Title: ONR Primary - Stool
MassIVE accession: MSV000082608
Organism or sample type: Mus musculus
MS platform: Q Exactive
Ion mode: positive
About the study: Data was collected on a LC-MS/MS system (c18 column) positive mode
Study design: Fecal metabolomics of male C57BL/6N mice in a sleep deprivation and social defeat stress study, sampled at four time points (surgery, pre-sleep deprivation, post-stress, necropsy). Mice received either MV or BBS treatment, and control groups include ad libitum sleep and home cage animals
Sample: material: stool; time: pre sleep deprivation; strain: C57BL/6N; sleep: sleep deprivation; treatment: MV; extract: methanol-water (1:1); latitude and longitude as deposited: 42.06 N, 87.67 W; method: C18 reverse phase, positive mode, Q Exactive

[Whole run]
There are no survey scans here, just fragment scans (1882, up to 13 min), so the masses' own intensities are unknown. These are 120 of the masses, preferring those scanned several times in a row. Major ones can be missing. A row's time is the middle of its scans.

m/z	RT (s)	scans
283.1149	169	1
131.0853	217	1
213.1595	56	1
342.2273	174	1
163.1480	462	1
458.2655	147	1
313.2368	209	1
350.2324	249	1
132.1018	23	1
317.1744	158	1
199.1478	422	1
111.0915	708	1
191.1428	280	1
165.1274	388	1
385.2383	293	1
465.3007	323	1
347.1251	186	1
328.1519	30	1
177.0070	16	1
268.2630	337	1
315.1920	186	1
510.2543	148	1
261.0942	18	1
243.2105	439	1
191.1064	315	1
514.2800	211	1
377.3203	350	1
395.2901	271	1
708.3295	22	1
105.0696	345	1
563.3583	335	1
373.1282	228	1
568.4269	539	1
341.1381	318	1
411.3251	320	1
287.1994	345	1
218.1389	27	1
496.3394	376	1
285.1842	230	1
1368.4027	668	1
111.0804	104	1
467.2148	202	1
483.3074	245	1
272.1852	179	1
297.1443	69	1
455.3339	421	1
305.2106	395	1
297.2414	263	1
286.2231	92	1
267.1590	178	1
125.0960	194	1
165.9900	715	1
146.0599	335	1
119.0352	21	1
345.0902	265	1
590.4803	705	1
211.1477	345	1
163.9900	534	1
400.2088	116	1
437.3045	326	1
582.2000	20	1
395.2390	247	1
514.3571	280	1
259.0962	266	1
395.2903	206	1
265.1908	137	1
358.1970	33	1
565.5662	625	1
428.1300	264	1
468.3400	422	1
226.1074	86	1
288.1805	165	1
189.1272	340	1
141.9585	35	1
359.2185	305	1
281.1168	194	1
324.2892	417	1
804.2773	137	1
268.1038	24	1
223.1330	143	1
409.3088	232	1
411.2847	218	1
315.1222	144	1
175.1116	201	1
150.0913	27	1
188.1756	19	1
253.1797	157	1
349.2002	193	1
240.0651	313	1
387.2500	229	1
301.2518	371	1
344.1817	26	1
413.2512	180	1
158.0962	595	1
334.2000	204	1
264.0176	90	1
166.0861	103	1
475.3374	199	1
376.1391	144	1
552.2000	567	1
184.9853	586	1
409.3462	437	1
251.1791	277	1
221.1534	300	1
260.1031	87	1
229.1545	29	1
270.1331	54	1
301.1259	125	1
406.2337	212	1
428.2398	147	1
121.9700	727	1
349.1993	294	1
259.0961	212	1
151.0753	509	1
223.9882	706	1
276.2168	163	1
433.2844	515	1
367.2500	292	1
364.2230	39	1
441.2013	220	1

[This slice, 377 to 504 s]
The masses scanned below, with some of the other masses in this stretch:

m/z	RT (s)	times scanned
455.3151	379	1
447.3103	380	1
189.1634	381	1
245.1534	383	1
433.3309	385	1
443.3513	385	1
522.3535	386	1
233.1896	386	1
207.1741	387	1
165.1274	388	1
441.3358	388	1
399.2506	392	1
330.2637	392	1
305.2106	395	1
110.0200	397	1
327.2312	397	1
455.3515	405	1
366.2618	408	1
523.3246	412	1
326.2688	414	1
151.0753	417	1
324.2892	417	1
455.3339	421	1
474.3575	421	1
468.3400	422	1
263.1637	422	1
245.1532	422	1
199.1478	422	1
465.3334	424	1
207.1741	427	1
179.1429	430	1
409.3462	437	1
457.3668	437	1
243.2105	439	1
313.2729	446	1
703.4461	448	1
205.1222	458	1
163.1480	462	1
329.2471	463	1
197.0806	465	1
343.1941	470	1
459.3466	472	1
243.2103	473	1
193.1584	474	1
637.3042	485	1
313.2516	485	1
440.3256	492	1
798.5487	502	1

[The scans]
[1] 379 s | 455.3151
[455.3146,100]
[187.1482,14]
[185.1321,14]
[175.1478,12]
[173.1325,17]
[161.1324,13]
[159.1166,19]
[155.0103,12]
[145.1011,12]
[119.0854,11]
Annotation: The ion is C29H43O4+. Confidence 0.99.
Assigned peaks: 119.0854 C9H11+; 145.1011 C11H13+; 159.1166 C12H15+; 161.1324 C12H17+; 173.1325 C13H17+; 175.1478 C13H19+; 185.1321 C14H17+; 187.1482 C14H19+; 455.3146 precursor

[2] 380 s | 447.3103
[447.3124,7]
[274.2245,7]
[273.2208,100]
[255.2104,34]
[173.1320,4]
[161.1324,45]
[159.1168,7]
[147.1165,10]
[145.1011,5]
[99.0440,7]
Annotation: The ion is C27H43O5+. Confidence 1.00.
Assigned peaks: 99.0440 C5H7O2+; 145.1011 C11H13+; 147.1165 C11H15+; 159.1168 C12H15+; 161.1324 C12H17+; 173.1320 C13H17+; 255.2104 C19H27+; 273.2208 C19H29O+; 447.3124 precursor

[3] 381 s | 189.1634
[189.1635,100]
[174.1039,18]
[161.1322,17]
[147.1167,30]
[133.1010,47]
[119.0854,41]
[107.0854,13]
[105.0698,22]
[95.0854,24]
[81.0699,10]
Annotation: The ion is C14H21+. Confidence 1.00.
Assigned peaks: 81.0699 C6H9+; 95.0854 C7H11+ loss of C7H10; 105.0698 C8H9+ loss of C6H12; 107.0854 C8H11+ loss of C6H10; 119.0854 C9H11+ loss of C5H10; 133.1010 C10H13+ loss of C4H8; 147.1167 C11H15+ loss of C3H6; 161.1322 C12H17+ loss of C2H4; 189.1635 precursor

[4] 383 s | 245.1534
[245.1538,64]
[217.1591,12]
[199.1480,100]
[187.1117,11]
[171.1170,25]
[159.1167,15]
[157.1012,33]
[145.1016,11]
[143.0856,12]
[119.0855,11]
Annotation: The ion is C16H21O2+. Confidence 0.99.
Assigned peaks: 119.0855 C9H11+; 143.0856 C11H11+; 145.1016 C11H13+; 157.1012 C12H13+ loss of C4H8O2; 159.1167 C12H15+ loss of C4H6O2; 171.1170 C13H15+ loss of C3H6O2; 187.1117 C13H15O+ loss of C3H6O; 199.1480 C15H19+ loss of CH2O2; 217.1591 C15H21O+ loss of CO; 245.1538 precursor

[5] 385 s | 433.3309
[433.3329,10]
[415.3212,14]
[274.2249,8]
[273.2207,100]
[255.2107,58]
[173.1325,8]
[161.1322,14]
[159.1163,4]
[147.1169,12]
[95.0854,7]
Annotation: The ion is C27H45O4+. Confidence 1.00.
Assigned peaks: 95.0854 C7H11+; 147.1169 C11H15+; 159.1163 C12H15+; 161.1322 C12H17+; 173.1325 C13H17+; 255.2107 C19H27+; 273.2207 C19H29O+; 415.3212 C27H43O3+ loss of H2O; 433.3329 precursor

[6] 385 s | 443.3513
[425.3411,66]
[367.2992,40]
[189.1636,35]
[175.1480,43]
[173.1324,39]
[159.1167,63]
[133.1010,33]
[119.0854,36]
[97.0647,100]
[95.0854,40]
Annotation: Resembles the [M+H]+ spectrum of 22-Hydoxy-2-hopen-1-one (CC(C)(O)C1CCC2(C)C1CCC1(C)C2CCC2C3(C)C(=O)C=CC(C)(C)C3CCC21C, m/z 441.3727); the precursor differs by +O -CH2. Likely C29H46O3, observed as [M+H]+. Treat the relationship as a lead only.
Assigned peaks: 95.0854 C7H11+; 97.0647 C6H9O+; 119.0854 C9H11+; 133.1010 C10H13+; 159.1167 C12H15+; 173.1324 C13H17+; 175.1480 C13H19+; 189.1636 C14H21+; 367.2992 C26H39O+ loss of C3H8O2; 425.3411 C29H45O2+ loss of H2O

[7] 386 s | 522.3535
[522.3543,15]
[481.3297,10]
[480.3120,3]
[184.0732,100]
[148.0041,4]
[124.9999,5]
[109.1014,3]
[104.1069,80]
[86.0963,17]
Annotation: [M+H]+ of LPC 18:1, C26H52NO7P (rule-based lipid annotation). The chain is known only by its carbons and double bonds.
Assigned peaks: 86.0963 C5H12N+; 104.1069 C5H14NO+; 124.9999 C2H6O4P+; 184.0732 C5H15NO4P+; 481.3297 C24H50O7P+ loss of C2H3N; 522.3543 precursor

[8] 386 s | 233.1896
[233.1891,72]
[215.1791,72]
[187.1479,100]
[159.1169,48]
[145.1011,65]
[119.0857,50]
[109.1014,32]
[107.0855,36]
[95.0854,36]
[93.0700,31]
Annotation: The ion is C16H25O+. Confidence 1.00.
Assigned peaks: 93.0700 C7H9+; 95.0854 C7H11+; 107.0855 C8H11+; 109.1014 C8H13+; 119.0857 C9H11+; 145.1011 C11H13+ loss of C5H12O; 159.1169 C12H15+ loss of C4H10O; 187.1479 C14H19+ loss of C2H6O; 215.1791 C16H23+ loss of H2O; 233.1891 precursor

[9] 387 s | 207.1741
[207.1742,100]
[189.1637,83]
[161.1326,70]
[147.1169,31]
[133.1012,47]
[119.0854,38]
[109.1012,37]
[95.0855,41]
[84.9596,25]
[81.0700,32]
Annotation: The ion is C14H23O+. Confidence 1.00.
Assigned peaks: 81.0700 C6H9+; 95.0855 C7H11+; 109.1012 C8H13+ loss of C6H10O; 119.0854 C9H11+ loss of C5H12O; 133.1012 C10H13+ loss of C4H10O; 147.1169 C11H15+ loss of C3H8O; 161.1326 C12H17+ loss of C2H6O; 189.1637 C14H21+ loss of H2O; 207.1742 precursor

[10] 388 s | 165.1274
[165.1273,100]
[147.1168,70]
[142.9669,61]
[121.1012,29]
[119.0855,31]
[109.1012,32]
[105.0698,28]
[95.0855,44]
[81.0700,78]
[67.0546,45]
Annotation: The ion is C11H17O+. Confidence 1.00.
Assigned peaks: 67.0546 C5H7+ loss of C6H10O; 81.0700 C6H9+ loss of C5H8O; 95.0855 C7H11+ loss of C4H6O; 105.0698 C8H9+ loss of C3H8O; 109.1012 C8H13+ loss of C3H4O; 119.0855 C9H11+ loss of C2H6O; 121.1012 C9H13+ loss of C2H4O; 147.1168 C11H15+ loss of H2O; 165.1273 precursor

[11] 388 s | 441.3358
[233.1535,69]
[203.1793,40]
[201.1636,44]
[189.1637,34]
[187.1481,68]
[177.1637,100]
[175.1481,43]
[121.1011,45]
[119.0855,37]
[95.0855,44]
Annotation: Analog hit: Obeticholic acid | CCC1C(O)C2C3CCC(C(C)CCC(=O)O)C3(C)CCC2C2(C)CCC(O)CC12 | [M+H-2H2O]+ | delta +56.0262 | +C3H4O. Ion formula C29H45O3+. The scaffold is a hypothesis.
Assigned peaks: 95.0855 C7H11+; 119.0855 C9H11+; 121.1011 C9H13+; 175.1481 C13H19+; 177.1637 C13H21+; 187.1481 C14H19+; 189.1637 C14H21+; 201.1636 C15H21+; 203.1793 C15H23+; 233.1535 C15H21O2+

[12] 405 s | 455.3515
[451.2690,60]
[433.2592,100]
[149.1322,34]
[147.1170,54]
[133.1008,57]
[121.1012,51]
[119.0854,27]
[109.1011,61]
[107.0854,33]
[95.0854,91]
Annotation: Likely formula C30H46O3 ([M+H]+, ion C30H47O3+). Confidence 0.78.
Assigned peaks: 95.0854 C7H11+; 107.0854 C8H11+; 109.1011 C8H13+; 119.0854 C9H11+; 121.1012 C9H13+; 133.1008 C10H13+; 147.1170 C11H15+; 149.1322 C11H17+

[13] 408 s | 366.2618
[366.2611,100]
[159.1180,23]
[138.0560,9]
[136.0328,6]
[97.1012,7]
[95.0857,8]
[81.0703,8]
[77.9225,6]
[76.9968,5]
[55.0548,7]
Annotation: By mass alone: 97.1012 C7H13+, 95.0857 C7H11+, 81.0703 C6H9+, 55.0548 C4H7+.

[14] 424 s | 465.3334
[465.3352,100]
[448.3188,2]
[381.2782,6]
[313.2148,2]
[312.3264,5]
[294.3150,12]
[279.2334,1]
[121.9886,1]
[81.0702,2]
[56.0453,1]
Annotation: The ion is C29H46NaO3+. Another ion of the same compound would help confirm this.

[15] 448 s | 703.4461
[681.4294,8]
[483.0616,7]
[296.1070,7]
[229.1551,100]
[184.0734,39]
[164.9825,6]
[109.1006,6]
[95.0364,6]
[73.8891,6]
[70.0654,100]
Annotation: By mass alone: 109.1006 C8H13+, 70.0654 C4H8N+. Possible markers: 70.0654 (proline immonium). Ranked ion formulas (unconfirmed): C46H59N2O4+, score 0.17.

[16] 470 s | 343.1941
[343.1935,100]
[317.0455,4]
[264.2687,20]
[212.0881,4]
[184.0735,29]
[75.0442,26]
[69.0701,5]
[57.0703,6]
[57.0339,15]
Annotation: By mass alone: 75.0442 C3H7O2+, 69.0701 C5H9+, 57.0703 C4H9+, 57.0339 C3H5O+.

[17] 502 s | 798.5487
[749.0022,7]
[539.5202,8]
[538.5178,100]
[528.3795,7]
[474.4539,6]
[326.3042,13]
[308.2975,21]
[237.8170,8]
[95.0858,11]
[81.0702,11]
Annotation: Tentatively the lipid PI-Cer 34:0;O3 (C40H80NO12P, [M+H]+). Confidence 0.58.
Assigned peaks: 81.0702 C6H9+; 95.0858 C7H11+; 326.3042 C20H40NO2+; 538.5178 C34H68NO3+

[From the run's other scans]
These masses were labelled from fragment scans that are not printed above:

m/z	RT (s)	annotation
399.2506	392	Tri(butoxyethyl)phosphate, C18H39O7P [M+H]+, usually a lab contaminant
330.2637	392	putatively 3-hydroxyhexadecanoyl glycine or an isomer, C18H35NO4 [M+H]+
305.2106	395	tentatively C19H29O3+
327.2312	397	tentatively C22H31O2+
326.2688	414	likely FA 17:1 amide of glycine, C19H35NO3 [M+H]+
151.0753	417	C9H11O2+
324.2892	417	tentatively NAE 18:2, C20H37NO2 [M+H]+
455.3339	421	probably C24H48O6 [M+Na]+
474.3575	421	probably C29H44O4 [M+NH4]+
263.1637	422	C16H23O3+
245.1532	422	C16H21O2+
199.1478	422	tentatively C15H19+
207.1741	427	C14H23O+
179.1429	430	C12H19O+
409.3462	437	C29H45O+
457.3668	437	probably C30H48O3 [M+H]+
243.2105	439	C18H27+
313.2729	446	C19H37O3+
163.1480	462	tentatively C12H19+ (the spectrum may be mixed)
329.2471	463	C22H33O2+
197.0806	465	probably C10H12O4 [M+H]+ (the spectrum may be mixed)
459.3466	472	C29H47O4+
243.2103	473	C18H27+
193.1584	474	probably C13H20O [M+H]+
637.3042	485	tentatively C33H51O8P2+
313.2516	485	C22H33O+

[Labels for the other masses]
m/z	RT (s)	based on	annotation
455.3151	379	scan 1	C29H43O4+
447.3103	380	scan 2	C27H43O5+
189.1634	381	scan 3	C14H21+
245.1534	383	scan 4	C16H21O2+
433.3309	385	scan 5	C27H45O4+
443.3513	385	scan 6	probably C29H46O3 [M+H]+
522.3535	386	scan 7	LPC 18:1, C26H52NO7P [M+H]+
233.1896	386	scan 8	C16H25O+
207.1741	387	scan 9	C14H23O+
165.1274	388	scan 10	C11H17O+
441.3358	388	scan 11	C29H45O3+
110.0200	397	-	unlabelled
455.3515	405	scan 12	probably C30H46O3 [M+H]+
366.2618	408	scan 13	unlabelled
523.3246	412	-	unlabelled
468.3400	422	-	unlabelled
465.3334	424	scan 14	probably C29H46NaO3+
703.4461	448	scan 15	unlabelled
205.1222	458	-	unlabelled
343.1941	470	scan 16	unlabelled
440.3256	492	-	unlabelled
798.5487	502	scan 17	tentatively PI-Cer 34:0;O3, C40H80NO12P [M+H]+